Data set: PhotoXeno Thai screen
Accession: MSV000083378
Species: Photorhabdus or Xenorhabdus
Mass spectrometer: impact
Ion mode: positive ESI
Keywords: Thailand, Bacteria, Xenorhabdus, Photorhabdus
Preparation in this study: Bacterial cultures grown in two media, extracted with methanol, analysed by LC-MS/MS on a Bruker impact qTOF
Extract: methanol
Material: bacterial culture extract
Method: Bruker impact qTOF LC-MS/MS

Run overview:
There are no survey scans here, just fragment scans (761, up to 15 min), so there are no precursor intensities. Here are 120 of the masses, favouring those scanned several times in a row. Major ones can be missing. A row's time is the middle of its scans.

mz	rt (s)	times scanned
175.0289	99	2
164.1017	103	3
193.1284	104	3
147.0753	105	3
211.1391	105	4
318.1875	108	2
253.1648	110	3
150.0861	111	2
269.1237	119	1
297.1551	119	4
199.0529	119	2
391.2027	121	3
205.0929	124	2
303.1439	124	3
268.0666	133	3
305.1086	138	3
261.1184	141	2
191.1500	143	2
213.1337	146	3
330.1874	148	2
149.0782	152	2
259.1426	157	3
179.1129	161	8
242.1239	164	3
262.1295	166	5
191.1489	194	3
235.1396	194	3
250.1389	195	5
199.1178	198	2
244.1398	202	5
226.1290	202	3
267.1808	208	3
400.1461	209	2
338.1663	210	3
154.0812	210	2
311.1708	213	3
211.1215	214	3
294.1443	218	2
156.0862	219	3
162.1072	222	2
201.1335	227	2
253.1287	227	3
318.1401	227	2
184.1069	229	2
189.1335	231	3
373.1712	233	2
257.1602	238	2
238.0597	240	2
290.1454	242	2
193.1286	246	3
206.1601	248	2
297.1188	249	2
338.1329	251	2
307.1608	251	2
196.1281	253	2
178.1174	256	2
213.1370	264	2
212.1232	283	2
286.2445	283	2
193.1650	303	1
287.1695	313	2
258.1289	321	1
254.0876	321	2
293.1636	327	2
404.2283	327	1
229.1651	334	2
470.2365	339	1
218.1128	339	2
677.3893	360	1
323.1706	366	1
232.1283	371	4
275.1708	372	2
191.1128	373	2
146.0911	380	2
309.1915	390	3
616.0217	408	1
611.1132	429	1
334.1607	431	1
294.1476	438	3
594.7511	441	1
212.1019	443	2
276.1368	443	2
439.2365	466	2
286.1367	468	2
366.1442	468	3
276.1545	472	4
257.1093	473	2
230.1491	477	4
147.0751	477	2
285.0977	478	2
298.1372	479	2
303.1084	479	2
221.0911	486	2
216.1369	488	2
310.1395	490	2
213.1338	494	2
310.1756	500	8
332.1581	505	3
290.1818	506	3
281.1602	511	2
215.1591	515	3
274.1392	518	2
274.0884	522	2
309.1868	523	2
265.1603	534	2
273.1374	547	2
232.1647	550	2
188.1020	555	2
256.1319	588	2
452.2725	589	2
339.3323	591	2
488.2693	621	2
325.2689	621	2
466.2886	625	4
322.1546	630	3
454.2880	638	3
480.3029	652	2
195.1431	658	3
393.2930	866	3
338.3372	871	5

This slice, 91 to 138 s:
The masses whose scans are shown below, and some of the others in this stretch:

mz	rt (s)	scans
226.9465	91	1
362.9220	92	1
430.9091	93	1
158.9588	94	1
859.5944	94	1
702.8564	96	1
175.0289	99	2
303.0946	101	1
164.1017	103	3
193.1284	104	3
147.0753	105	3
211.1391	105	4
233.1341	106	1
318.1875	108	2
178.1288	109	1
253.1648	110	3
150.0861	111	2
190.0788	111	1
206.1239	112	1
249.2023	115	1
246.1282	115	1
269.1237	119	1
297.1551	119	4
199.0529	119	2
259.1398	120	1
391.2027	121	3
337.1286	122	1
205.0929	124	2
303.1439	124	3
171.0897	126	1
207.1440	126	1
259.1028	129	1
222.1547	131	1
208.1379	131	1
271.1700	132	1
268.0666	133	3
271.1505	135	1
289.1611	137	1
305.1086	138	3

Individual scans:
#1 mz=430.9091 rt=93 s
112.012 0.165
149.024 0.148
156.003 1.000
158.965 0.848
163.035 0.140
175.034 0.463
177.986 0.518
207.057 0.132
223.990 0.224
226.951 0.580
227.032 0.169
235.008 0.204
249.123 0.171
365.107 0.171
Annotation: Likely inorganic or metal-containing ion. A better scan would help confirm this.

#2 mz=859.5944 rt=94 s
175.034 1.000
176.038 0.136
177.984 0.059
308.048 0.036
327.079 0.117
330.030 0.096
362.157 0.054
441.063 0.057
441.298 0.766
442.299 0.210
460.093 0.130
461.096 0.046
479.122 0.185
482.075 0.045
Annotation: Best ion formula, uncertain: C52H84NaO8+. A better scan would help confirm this.
Chance of each structure for C26H42O4 [2M+Na]+:
- Diisononyl phthalate, CC(C)CCCCCCOC(=O)c1ccccc1C(=O)OCCCCCCC(C)C, p=18%
- bis(2,4-dimethylheptyl) benzene-1,2-dicarboxylate, CCCC(C)CC(C)COC(=O)c1ccccc1C(=O)OCC(C)CC(C)CCC, p=7%
- Bis(3,5,5-trimethylhexyl) phthalate, CC(CCOC(=O)c1ccccc1C(=O)OCCC(C)CC(C)(C)C)CC(C)(C)C, p=6%
- Dinonyl phthalate, CCCCCCCCCOC(=O)c1ccccc1C(=O)OCCCCCCCCC, p=4%
- bis(2,6-dimethylheptyl) benzene-1,2-dicarboxylate, CC(C)CCCC(C)COC(=O)c1ccccc1C(=O)OCC(C)CCCC(C)C, p=3%
- something else, p=62%
Fragment ions:
- m/z 175.034 C8H8NaO3+

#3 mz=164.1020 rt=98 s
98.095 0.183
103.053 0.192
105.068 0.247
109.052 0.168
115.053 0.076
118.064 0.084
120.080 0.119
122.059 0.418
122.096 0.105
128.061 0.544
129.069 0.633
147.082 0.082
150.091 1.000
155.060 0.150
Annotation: By mass alone: 98.095 C6H12N+. No confident formula. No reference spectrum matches.

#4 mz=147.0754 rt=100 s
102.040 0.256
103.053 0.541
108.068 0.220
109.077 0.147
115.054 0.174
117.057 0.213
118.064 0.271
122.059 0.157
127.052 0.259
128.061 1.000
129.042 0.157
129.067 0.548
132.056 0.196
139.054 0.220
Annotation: Best ion formula, uncertain: C5H11N2O3+. A better scan would help confirm this. Some main peaks are unassigned, so the spectrum may be mixed.

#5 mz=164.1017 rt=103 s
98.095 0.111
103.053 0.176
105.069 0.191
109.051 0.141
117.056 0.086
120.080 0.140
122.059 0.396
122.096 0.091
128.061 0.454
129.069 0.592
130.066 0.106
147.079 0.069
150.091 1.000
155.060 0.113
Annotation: Best ion formula, uncertain: C5H14N3O3+. Another ion of the same compound would help confirm this. Some main peaks are unassigned, so the spectrum may be mixed.

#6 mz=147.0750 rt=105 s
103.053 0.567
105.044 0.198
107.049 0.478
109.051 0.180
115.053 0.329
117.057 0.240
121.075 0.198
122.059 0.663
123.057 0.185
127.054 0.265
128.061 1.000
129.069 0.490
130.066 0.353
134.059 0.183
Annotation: Ion C5H11N2O3+, likely [M+H]+ of C5H10N2O3; structure open. Some main peaks are unassigned, so the spectrum may be mixed.

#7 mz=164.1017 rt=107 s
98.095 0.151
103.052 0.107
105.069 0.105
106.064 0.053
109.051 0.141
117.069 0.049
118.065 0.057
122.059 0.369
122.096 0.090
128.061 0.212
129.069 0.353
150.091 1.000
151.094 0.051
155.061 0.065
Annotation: Elutes with scan 6, and together they fit one molecule, C5H10N2O3, as [M+H]+ there and [M+NH4]+ here. So this ion is probably C5H14N3O3+.

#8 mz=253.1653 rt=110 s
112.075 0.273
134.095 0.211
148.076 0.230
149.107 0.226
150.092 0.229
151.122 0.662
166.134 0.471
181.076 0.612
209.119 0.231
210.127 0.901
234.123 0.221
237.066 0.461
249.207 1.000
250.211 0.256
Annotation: No confident formula. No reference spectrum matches.

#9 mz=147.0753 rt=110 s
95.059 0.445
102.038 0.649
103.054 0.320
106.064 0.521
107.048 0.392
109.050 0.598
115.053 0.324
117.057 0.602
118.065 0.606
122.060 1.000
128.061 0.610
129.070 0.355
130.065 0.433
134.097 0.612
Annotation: Best ion formula, uncertain: C5H11N2O3+. A better scan would help confirm this. Some main peaks are unassigned, so the spectrum may be mixed.

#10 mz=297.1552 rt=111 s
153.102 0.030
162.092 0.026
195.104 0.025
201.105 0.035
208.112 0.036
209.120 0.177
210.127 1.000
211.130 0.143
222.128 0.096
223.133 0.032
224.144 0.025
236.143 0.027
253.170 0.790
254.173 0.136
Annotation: Formula candidates: C18H21N2O2+, score 0.13. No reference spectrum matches.

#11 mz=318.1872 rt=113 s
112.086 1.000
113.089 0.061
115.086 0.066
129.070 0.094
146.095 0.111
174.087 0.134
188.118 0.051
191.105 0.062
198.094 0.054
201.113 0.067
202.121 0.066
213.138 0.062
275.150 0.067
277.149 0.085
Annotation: By mass alone: 115.086 C5H11N2O+. Formula candidates: C15H28NO6+, score 0.23. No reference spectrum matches.

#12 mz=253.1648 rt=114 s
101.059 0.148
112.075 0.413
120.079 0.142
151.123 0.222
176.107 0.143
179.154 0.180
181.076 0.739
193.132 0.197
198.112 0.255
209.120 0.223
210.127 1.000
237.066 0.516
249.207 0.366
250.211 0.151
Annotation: Best ion formula, uncertain: C12H21N4O2+. Another ion of the same compound would help confirm this. Some main peaks are unassigned, so the spectrum may be mixed.

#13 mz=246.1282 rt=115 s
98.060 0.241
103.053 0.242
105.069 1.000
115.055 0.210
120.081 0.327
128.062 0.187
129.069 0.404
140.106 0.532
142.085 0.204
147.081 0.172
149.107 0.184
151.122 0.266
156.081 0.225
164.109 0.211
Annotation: No confident formula. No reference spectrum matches.

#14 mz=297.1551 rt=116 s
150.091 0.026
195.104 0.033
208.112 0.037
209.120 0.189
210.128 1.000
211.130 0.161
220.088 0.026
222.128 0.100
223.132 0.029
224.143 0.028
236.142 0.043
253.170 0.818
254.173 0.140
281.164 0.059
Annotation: Formula candidates: C18H21N2O2+, score 0.17. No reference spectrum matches.

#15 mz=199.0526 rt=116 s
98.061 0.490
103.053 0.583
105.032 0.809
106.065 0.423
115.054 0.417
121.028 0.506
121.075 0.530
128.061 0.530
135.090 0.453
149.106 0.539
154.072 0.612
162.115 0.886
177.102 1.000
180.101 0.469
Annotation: No confident formula. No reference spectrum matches.

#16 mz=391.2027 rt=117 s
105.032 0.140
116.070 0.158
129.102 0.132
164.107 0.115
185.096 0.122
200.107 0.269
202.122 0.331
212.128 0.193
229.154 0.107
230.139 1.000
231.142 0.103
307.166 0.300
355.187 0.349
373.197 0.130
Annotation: Ion C17H31N2O8+, likely [M+H]+ of C17H30N2O8; structure open.
Chance of each structure for C17H30N2O8 [M+H]+:
- CC(C)CC(NCC(=O)C(O)C(O)C(O)CO)C(=O)N1CCCC1C(=O)O (in silico), p=17%
- CCC(C)C(NCC(=O)C(O)C(O)C(O)CO)C(=O)N1CCCC1C(=O)O (in silico), p=3%
- something else, p=80%
Fragment ions:
- m/z 105.032 C7H5O+
- m/z 116.070 C5H10NO2+
- m/z 129.102 C6H13N2O+
- m/z 164.107 C10H14NO+
- m/z 185.096 C13H13O+
- m/z 200.107 C13H14NO+
- m/z 202.122 C13H16NO+
- m/z 212.128 C11H18NO3+ loss of C6H13NO5
- m/z 229.154 C11H21N2O3+ loss of C6H10O5
- m/z 230.139 C11H20NO4+ loss of C6H11NO4
- m/z 307.166 C16H23N2O4+
- m/z 355.187 C17H27N2O6+ loss of 2 H2O
- m/z 373.197 C17H29N2O7+ loss of H2O

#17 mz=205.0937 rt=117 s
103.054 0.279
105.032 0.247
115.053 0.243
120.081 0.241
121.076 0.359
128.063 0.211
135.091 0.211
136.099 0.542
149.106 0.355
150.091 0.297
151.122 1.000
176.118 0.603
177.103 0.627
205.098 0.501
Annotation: Composition C11H13N2O2+; not identified further. A better scan would help confirm this.
Fragment ions:
- m/z 103.054 C8H7+ loss of C3H6N2O2
- m/z 105.032 C7H5O+ loss of C4H8N2O
- m/z 115.053 C9H7+ loss of C2H6N2O2
- m/z 120.081 C8H10N+ loss of C3H3NO2
- m/z 121.076 C7H9N2+ loss of C4H4O2
- m/z 135.091 C8H11N2+ loss of C3H2O2
- m/z 149.106 C9H13N2+ loss of C2O2
- m/z 150.091 C9H12NO+ loss of C2HNO
- m/z 177.103 C10H13N2O+ loss of CO
- m/z 205.098 C11H13N2O2+ (precursor)

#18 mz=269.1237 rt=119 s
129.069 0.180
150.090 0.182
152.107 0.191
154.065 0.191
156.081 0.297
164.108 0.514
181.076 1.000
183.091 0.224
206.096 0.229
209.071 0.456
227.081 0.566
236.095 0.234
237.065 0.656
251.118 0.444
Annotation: Ion C16H17N2O2+, likely [M+H]+ of C16H16N2O2; structure open.
Fragment ions:
- m/z 150.090 C9H12NO+ loss of C7H5NO
- m/z 154.065 C11H8N+ loss of C5H9NO2
- m/z 156.081 C11H10N+ loss of C5H7NO2
- m/z 164.108 C10H14NO+ loss of C6H3NO
- m/z 181.076 C12H9N2+ loss of C4H8O2
- m/z 183.091 C12H11N2+ loss of C4H6O2
- m/z 206.096 C15H12N+ loss of CH5NO2
- m/z 209.071 C13H9N2O+ loss of C3H8O
- m/z 227.081 C13H11N2O2+ loss of C3H6
- m/z 251.118 C16H15N2O+ loss of H2O

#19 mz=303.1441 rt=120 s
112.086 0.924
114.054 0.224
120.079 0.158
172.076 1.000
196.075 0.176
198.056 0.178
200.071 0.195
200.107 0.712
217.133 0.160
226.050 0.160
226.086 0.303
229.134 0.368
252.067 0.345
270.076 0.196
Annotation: Likely calcium adduct ion: CaC13H27O5+.

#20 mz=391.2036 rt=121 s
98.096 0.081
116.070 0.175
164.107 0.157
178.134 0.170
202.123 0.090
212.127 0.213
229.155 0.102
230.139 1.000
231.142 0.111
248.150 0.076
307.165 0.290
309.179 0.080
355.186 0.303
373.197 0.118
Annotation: Ion C17H31N2O8+, likely [M+H]+ of C17H30N2O8; structure open. Likely class: Carboxylic acids and derivatives.
Chance of each structure for C17H30N2O8 [M+H]+:
- CC(C)CC(NCC(=O)C(O)C(O)C(O)CO)C(=O)N1CCCC1C(=O)O (in silico), p=17%
- CCC(C)C(NCC(=O)C(O)C(O)C(O)CO)C(=O)N1CCCC1C(=O)O (in silico), p=3%
- something else, p=80%
Fragment ions:
- m/z 98.096 C6H12N+
- m/z 116.070 C5H10NO2+
- m/z 164.107 C10H14NO+
- m/z 202.123 C13H16NO+
- m/z 212.127 C11H18NO3+ loss of C6H13NO5
- m/z 230.139 C11H20NO4+ loss of C6H11NO4
- m/z 248.150 C11H22NO5+ loss of C6H9NO3
- m/z 307.165 C16H23N2O4+
- m/z 309.179 C16H25N2O4+
- m/z 355.186 C17H27N2O6+ loss of 2 H2O
- m/z 373.197 C17H29N2O7+ loss of H2O

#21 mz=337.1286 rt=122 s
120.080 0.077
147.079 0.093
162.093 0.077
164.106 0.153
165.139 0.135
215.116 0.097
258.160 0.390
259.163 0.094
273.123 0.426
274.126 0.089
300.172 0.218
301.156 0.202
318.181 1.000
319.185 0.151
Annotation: By mass alone: 165.139 C10H17N2+. No confident formula. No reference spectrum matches.

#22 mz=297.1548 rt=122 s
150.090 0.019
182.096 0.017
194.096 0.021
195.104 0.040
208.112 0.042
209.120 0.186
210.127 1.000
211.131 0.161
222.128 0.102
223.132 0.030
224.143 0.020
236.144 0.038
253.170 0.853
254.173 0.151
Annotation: Formula candidates: C18H21N2O2+, score 0.10. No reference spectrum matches.

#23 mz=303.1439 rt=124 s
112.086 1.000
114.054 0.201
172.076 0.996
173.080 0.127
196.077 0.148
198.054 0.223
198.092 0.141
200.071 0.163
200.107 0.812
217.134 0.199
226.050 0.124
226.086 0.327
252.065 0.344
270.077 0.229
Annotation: Likely calcium adduct ion: CaC13H27O5+.

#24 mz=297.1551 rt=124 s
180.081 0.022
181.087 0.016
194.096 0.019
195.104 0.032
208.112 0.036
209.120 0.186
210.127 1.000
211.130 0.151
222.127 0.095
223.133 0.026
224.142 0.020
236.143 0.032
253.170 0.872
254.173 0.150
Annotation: Formula candidates: C18H21N2O2+, score 0.14. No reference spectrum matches.

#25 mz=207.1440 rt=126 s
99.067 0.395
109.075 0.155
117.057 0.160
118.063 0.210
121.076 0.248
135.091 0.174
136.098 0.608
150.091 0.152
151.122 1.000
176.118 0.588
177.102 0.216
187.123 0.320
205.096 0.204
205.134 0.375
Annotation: No confident formula. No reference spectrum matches.

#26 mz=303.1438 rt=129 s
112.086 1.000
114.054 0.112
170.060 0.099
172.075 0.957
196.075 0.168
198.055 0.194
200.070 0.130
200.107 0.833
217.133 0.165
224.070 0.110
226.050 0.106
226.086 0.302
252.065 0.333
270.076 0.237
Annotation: Likely calcium adduct ion: CaC13H27O5+.

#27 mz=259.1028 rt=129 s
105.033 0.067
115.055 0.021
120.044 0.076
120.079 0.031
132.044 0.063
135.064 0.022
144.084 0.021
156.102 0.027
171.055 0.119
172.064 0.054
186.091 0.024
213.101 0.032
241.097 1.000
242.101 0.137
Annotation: Ion C14H15N2O3+, likely [M+H]+ of C14H14N2O3; structure open. A better scan would help confirm this.
Chance of each structure for C14H14N2O3 [M+H]+:
- CC1CCc2ccc(N)c3c(=O)c(C(=O)O)cn1c23, p=6%
- O=C(O)c1cccc2c(=O)n3c(nc12)CCCCC3 (in silico), p=5%
- CC1CCc2cc(N)cc3c(=O)c(C(=O)O)cn1c23, p=3%
- something else, p=86%
Fragment ions:
- m/z 105.033 C7H5O+ loss of C7H10N2O2
- m/z 120.044 C7H6NO+ loss of C7H9NO2
- m/z 132.044 C8H6NO+ loss of C6H9NO2
- m/z 171.055 C10H7N2O+ loss of C4H8O2
- m/z 241.097 C14H13N2O2+ loss of H2O

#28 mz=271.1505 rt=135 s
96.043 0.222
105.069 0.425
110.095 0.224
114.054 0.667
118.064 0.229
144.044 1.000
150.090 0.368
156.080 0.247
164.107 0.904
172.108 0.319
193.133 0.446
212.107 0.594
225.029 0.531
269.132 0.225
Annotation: Formula candidates: C15H19N4O+, score 0.24. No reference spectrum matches.

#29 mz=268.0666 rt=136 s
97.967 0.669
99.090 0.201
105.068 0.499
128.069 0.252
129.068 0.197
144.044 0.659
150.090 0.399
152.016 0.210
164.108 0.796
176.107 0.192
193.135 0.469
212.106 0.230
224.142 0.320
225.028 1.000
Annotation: By mass alone: 99.090 C5H11N2+. No confident formula. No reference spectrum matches.

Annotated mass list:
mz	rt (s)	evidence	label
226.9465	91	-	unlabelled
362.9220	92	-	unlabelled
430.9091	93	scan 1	probably an inorganic or metal-containing ion
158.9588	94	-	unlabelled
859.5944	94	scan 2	tentatively C52H84NaO8+
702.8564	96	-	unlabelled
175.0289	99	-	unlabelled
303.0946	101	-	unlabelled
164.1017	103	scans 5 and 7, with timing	probably [M+NH4]+ of the molecule that gives 147.0753 (C5H10N2O3)
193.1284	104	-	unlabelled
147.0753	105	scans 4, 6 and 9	probably C5H10N2O3 [M+H]+ (the spectrum may be mixed)
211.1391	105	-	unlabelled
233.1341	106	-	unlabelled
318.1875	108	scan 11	unlabelled
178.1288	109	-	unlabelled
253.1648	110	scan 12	tentatively C12H21N4O2+ (the spectrum may be mixed)
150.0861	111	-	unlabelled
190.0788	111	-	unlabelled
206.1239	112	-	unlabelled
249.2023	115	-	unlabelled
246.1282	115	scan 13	unlabelled
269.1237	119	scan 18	probably C16H16N2O2 [M+H]+
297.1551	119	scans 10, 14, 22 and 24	unlabelled
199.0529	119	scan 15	unlabelled
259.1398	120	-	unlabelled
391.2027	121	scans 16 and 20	probably C17H30N2O8 [M+H]+
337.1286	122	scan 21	unlabelled
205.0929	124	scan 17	probably C11H13N2O2+
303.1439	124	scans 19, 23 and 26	probably a calcium adduct ion
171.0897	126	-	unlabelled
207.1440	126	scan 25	unlabelled
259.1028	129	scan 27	probably C14H14N2O3 [M+H]+
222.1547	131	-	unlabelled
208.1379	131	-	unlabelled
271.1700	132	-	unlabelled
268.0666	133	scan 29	unlabelled
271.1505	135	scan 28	unlabelled
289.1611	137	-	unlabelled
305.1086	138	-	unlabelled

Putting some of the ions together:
- At 105 s, 2 masses probably come from one molecule, C5H10N2O3: 147.0753 [M+H]+ and 164.1017 [M+NH4]+.